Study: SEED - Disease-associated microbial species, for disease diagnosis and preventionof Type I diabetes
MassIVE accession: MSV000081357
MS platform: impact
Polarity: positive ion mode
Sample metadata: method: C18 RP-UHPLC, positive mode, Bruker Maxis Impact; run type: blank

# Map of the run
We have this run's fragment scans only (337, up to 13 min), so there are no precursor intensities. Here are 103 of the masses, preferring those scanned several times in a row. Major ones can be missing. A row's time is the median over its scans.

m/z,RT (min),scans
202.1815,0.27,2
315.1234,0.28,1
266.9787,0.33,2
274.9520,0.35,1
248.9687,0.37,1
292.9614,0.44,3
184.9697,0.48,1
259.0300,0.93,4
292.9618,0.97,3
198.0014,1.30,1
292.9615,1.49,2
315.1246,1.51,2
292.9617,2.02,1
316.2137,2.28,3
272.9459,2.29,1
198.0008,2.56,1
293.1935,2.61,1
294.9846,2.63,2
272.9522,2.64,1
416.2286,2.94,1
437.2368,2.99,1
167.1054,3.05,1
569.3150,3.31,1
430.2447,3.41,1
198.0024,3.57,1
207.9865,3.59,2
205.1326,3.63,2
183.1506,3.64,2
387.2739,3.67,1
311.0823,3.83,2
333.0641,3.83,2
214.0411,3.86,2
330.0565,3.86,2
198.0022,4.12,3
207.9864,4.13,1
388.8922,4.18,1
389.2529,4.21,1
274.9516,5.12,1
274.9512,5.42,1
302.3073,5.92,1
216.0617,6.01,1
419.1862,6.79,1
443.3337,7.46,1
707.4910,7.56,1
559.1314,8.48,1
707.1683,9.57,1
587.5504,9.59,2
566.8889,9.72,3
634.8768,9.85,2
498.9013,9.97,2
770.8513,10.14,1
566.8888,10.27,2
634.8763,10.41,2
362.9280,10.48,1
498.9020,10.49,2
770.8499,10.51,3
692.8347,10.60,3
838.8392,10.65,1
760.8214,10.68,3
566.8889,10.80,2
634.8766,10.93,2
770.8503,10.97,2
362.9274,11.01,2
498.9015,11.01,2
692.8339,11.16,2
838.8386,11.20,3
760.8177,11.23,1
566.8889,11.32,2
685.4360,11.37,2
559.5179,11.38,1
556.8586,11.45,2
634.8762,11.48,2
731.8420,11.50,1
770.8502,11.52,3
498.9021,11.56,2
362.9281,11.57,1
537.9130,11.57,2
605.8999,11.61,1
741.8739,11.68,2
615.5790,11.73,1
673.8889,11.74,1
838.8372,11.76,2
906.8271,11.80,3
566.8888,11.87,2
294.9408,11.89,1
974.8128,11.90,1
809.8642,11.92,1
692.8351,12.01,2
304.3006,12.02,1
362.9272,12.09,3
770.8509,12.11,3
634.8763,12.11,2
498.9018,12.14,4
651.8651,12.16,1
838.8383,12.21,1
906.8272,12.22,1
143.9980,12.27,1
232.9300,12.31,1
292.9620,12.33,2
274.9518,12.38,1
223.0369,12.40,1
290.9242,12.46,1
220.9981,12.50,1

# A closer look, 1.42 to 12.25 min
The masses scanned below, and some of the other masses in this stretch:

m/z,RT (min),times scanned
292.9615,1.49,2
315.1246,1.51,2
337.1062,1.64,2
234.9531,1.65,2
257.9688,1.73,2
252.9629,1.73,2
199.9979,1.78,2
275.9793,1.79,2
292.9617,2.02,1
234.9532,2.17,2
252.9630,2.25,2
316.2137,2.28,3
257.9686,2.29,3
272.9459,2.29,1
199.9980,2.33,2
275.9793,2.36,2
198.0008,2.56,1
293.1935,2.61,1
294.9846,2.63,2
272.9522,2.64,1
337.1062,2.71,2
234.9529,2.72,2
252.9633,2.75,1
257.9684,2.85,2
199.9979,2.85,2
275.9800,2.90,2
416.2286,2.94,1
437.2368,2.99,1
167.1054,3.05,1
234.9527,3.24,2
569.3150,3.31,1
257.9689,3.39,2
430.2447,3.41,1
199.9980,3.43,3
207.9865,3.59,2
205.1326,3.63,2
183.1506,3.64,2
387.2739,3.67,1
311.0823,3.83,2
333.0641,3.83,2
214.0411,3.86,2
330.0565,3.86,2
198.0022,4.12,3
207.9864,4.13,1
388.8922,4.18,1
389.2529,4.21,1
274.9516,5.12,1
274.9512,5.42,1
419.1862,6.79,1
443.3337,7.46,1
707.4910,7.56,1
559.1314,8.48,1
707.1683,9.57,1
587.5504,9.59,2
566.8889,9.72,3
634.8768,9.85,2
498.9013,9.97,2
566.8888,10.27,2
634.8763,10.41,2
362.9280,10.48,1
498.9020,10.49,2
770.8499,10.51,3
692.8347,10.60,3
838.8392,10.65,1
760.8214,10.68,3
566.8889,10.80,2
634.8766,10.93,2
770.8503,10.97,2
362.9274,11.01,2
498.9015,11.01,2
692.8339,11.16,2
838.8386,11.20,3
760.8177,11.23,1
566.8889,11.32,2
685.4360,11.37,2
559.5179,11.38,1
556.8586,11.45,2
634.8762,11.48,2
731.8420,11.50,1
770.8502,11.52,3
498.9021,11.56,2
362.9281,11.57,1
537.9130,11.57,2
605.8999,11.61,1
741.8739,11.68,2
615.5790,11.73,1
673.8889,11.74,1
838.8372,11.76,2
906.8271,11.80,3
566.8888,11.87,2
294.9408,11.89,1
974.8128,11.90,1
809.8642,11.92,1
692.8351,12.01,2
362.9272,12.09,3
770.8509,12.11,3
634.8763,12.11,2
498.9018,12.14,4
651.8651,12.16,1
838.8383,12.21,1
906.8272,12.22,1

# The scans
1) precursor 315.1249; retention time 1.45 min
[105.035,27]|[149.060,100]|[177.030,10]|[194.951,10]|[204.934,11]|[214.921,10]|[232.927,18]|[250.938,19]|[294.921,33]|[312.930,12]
Tentatively Diethylene glycol dibenzoate, O=C(OCCOCCOC(=O)c1ccccc1)c1ccccc1 (C18H18O5, [M+H]+). Confidence 0.60.
Candidates for C18H18O5 [M+H]+, with the chance of each:
  Diethylene glycol dibenzoate, O=C(OCCOCCOC(=O)c1ccccc1)c1ccccc1 0.60
  other 0.40
Peak assignments:
  105.035: C7H5O+
  149.060: C9H9O2+

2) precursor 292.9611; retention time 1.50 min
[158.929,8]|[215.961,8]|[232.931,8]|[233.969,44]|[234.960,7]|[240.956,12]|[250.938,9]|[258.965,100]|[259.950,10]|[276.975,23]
Reads as inorganic or metal-containing ion. Confidence 0.80.

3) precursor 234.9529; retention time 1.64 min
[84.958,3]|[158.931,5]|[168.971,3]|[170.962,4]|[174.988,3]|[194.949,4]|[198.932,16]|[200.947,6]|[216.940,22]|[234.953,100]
Reads as inorganic or metal-containing ion. Confidence 0.80.

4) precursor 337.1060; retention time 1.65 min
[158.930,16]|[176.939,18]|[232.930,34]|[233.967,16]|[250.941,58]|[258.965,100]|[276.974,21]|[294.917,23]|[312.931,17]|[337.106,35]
Ion formula probably C18H18NaO5+. This ion alone may not settle the call. Some main peaks are unassigned, so the spectrum may be mixed.

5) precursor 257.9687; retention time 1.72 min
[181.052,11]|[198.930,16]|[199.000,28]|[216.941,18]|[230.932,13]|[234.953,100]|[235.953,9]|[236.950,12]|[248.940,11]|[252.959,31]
Reads as inorganic or metal-containing ion. Confidence 0.80.

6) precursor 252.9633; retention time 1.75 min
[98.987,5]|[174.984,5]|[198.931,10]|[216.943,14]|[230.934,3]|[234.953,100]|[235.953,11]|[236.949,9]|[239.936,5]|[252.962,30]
Reads as inorganic or metal-containing ion. Confidence 0.80.

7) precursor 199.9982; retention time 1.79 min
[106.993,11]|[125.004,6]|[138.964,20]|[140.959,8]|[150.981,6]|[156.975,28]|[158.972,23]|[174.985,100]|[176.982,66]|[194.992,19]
Reads as inorganic or metal-containing ion. Confidence 0.80.

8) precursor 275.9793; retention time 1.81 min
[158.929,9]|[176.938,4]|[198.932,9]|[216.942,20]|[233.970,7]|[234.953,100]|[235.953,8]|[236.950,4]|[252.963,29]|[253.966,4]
Reads as inorganic or metal-containing ion. Confidence 0.80.

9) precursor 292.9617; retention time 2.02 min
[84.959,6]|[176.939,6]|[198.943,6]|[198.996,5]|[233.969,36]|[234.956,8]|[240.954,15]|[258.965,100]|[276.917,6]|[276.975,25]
Reads as inorganic or metal-containing ion. Confidence 0.80.

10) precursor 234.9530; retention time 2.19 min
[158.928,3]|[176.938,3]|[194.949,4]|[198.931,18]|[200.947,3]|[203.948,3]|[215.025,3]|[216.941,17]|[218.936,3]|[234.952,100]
Reads as inorganic or metal-containing ion. Confidence 0.80.

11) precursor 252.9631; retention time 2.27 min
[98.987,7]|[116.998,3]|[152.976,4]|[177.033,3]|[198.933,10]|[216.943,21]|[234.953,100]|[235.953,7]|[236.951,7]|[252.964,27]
Reads as inorganic or metal-containing ion. Confidence 0.80.

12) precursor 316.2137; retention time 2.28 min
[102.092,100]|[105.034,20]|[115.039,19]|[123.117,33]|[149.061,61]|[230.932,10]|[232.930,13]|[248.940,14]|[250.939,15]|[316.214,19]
Ion C16H30NO5+, likely [M+H]+ of C16H29NO5; structure open. Confidence 0.85. Likely class: Fatty Acyls.
Candidates for C16H29NO5 [M+H]+, with the chance of each:
  COC(=O)CCC(=O)OCCN1C(C)(C)CC(O)CC1(C)C 0.21
  COC(=O)CCC(=O)OC1CC(C)(C)N(CCO)C(C)(C)C1 (in silico) 0.06
  other 0.73
Peak assignments:
  102.092: C5H12NO+
  105.034: C7H5O+
  115.039: C5H7O3+
  123.117: C9H15+
  149.061: C9H9O2+
  316.214: C16H30NO5+ precursor

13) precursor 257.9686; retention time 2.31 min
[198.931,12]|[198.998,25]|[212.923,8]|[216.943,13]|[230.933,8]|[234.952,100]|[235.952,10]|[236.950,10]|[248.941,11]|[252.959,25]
Reads as inorganic or metal-containing ion. Confidence 0.80.

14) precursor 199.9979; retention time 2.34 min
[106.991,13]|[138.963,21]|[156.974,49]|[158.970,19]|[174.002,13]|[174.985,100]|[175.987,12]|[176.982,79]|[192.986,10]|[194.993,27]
Reads as inorganic or metal-containing ion. Confidence 0.80.

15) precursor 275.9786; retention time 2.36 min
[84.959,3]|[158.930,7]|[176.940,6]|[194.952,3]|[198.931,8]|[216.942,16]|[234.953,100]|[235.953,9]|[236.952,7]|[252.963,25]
Reads as inorganic or metal-containing ion. Confidence 0.80.

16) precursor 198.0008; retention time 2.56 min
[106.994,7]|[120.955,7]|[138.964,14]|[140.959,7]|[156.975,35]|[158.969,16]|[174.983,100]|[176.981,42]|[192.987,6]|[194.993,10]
Reads as inorganic or metal-containing ion. Confidence 0.80.

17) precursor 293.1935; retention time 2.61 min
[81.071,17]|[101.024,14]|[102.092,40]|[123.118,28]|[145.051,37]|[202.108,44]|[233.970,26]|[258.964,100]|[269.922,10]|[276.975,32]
No formula scored well. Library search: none.

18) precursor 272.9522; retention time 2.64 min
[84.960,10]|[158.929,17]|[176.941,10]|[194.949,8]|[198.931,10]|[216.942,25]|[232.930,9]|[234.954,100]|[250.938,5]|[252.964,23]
Reads as inorganic or metal-containing ion. Confidence 0.80.

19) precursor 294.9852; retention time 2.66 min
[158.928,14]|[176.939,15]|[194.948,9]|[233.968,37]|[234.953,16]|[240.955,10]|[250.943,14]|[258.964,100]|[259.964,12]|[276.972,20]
Reads as inorganic or metal-containing ion. Confidence 0.80.

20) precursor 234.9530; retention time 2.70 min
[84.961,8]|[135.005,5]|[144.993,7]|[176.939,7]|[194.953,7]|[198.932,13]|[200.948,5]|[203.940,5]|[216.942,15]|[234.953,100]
Reads as inorganic or metal-containing ion. A better scan would help confirm this. Confidence 0.78.

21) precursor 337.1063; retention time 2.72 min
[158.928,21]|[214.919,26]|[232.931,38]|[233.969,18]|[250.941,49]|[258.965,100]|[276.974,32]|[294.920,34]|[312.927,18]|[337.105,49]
Ion formula probably C18H18NaO5+. This ion alone may not settle the call. Some main peaks are unassigned, so the spectrum may be mixed.

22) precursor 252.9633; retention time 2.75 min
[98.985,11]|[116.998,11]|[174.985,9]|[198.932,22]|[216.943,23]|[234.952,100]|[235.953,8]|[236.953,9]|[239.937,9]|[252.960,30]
Reads as inorganic or metal-containing ion. Confidence 0.80.

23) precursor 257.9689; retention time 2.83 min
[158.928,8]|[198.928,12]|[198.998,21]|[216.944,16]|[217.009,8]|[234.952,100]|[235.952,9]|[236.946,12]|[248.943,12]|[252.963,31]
Reads as inorganic or metal-containing ion. Confidence 0.80.

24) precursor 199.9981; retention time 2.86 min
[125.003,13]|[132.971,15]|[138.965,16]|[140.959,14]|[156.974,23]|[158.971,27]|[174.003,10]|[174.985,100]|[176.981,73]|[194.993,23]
Reads as inorganic or metal-containing ion. Confidence 0.80.

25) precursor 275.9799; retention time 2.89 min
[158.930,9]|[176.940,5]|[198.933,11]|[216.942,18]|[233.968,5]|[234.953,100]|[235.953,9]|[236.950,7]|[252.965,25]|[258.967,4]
Reads as inorganic or metal-containing ion. Confidence 0.80.

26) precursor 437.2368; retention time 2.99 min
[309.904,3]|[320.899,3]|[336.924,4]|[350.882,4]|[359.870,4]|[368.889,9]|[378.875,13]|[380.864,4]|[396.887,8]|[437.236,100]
Composition C18H38NaO10+; not identified further. This ion alone may not settle the call.

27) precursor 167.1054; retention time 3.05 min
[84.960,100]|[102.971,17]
Reads as inorganic or metal-containing ion. Confidence 0.80.

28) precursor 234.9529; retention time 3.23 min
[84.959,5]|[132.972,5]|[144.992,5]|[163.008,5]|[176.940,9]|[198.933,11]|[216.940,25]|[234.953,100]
Reads as inorganic or metal-containing ion. Confidence 0.80.

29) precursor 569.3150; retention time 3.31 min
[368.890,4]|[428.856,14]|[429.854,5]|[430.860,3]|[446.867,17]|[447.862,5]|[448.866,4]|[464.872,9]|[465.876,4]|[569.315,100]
Ion formula probably C24H50NaO13+. This ion alone may not settle the call.

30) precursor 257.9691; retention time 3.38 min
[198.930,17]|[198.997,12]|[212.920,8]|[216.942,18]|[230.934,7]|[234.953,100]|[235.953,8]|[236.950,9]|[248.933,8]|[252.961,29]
Reads as inorganic or metal-containing ion. Confidence 0.80.

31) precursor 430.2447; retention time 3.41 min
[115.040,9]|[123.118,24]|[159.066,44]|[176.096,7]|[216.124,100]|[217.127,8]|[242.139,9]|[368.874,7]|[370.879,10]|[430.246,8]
Likely COC(=O)CCC(=O)OCCN1C(C)(C)CC(OC(=O)CCC(=O)OC)CC1(C)C (C21H35NO8, [M+H]+). Confidence 0.76.
Candidates for C21H35NO8 [M+H]+, with the chance of each:
  COC(=O)CCC(=O)OCCN1C(C)(C)CC(OC(=O)CCC(=O)OC)CC1(C)C 0.76
  other 0.24
Peak assignments:
  115.040: C5H7O3+ (piece *C(=O)CCC(=O)OC)
  123.118: C9H15+
  159.066: C7H11O4+ (piece *CCOC(=O)CCC(=O)OC)
  216.124: C10H18NO4+
  242.139: C12H20NO4+
  430.246: C21H36NO8+ precursor

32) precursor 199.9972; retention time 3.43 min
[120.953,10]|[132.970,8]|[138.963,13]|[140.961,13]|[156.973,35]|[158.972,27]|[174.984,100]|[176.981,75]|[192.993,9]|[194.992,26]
Reads as inorganic or metal-containing ion. Confidence 0.80.

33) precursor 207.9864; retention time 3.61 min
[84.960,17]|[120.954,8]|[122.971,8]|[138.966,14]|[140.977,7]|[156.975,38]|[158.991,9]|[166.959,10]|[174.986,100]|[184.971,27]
Reads as inorganic or metal-containing ion. Confidence 0.80.

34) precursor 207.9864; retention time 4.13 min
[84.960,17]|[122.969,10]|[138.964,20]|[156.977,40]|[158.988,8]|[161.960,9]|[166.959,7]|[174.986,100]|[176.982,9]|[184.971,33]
Reads as inorganic or metal-containing ion. Confidence 0.80.

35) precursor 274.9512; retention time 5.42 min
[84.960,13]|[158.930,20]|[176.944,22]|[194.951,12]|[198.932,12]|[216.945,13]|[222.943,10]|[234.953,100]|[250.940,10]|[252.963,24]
Reads as inorganic or metal-containing ion. Confidence 0.80.

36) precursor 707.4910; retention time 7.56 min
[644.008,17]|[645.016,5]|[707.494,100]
Ion formula probably C35H72NaO12+. This ion alone may not settle the call.

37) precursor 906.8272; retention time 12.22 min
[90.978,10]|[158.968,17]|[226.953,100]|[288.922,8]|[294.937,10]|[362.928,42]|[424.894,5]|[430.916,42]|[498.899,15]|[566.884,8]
Reads as salt cluster ion. Confidence 0.90.

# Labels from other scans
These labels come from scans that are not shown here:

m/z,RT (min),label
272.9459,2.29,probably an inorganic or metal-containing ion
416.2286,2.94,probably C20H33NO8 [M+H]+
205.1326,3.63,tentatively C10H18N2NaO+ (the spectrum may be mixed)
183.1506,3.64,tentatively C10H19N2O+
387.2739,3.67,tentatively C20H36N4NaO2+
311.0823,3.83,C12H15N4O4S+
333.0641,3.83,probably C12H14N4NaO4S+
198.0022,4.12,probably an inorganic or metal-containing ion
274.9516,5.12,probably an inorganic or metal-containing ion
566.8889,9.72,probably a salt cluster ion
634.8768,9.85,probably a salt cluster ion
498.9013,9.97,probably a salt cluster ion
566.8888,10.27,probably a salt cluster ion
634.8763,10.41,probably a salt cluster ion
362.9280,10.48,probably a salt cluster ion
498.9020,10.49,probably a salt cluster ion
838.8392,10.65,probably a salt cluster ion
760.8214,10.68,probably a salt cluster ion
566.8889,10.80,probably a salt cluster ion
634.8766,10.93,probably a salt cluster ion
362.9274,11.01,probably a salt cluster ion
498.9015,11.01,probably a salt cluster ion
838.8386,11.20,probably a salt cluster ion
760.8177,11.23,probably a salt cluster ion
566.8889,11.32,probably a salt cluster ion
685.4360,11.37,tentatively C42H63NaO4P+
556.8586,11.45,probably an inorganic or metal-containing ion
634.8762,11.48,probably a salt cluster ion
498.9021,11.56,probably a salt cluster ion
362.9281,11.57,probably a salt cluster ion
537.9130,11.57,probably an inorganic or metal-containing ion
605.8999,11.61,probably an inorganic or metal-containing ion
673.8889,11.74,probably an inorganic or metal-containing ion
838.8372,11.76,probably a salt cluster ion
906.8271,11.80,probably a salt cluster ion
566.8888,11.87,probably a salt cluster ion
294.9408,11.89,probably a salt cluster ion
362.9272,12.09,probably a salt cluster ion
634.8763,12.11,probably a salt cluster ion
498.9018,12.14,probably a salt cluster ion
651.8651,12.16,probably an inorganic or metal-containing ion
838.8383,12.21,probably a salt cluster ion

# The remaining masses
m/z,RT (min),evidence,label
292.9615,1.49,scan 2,probably an inorganic or metal-containing ion
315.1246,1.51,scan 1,"tentatively Diethylene glycol dibenzoate, C18H18O5 [M+H]+, usually a lab contaminant"
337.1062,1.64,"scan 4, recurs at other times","tentatively C18H18NaO5+ (the spectrum may be mixed) (perhaps background, or a peak's tail)"
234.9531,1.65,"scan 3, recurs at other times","probably an inorganic or metal-containing ion (perhaps background, or a peak's tail)"
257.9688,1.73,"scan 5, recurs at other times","probably an inorganic or metal-containing ion (perhaps background, or a peak's tail)"
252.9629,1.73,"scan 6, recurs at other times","probably an inorganic or metal-containing ion (perhaps background, or a peak's tail)"
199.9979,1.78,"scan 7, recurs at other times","probably an inorganic or metal-containing ion (perhaps background, or a peak's tail)"
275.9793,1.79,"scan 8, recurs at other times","probably an inorganic or metal-containing ion (perhaps background, or a peak's tail)"
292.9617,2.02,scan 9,probably an inorganic or metal-containing ion
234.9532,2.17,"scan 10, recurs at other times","probably an inorganic or metal-containing ion (perhaps background, or a peak's tail)"
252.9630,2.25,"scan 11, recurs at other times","probably an inorganic or metal-containing ion (perhaps background, or a peak's tail)"
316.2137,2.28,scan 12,probably C16H29NO5 [M+H]+
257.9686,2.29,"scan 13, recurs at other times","probably an inorganic or metal-containing ion (perhaps background, or a peak's tail)"
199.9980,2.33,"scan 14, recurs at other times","probably an inorganic or metal-containing ion (perhaps background, or a peak's tail)"
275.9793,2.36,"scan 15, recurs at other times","probably an inorganic or metal-containing ion (perhaps background, or a peak's tail)"
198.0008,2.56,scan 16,probably an inorganic or metal-containing ion
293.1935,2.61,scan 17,unassigned
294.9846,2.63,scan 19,probably an inorganic or metal-containing ion
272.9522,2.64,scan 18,probably an inorganic or metal-containing ion
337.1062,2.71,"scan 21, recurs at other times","tentatively C18H18NaO5+ (the spectrum may be mixed) (perhaps background, or a peak's tail)"
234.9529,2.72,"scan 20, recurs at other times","probably an inorganic or metal-containing ion (perhaps background, or a peak's tail)"
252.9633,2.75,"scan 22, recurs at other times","probably an inorganic or metal-containing ion (perhaps background, or a peak's tail)"
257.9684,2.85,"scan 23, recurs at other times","probably an inorganic or metal-containing ion (perhaps background, or a peak's tail)"
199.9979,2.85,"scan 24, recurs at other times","probably an inorganic or metal-containing ion (perhaps background, or a peak's tail)"
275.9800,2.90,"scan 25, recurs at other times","probably an inorganic or metal-containing ion (perhaps background, or a peak's tail)"
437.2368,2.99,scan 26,probably C18H38NaO10+
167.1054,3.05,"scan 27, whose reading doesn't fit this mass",unassigned
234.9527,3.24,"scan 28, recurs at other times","probably an inorganic or metal-containing ion (perhaps background, or a peak's tail)"
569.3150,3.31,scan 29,tentatively C24H50NaO13+
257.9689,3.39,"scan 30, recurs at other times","probably an inorganic or metal-containing ion (perhaps background, or a peak's tail)"
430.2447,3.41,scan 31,"likely COC(=O)CCC(=O)OCCN1C(C)(C)CC(OC(=O)CCC(=O)OC)CC1(C)C, C21H35NO8 [M+H]+, usually a lab contaminant"
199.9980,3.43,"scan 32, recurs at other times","probably an inorganic or metal-containing ion (perhaps background, or a peak's tail)"
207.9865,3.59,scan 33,probably an inorganic or metal-containing ion
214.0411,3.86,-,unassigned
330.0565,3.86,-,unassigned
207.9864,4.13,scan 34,probably an inorganic or metal-containing ion
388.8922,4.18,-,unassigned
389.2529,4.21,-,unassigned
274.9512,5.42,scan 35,probably an inorganic or metal-containing ion
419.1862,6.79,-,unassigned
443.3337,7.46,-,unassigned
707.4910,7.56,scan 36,tentatively C35H72NaO12+
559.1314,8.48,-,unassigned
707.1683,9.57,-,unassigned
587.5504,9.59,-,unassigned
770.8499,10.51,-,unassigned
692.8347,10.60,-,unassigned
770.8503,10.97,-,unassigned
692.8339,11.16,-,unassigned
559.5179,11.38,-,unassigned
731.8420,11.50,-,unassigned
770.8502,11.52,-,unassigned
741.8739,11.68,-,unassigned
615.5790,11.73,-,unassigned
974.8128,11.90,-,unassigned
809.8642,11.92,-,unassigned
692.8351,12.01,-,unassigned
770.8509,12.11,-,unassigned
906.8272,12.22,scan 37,probably a salt cluster ion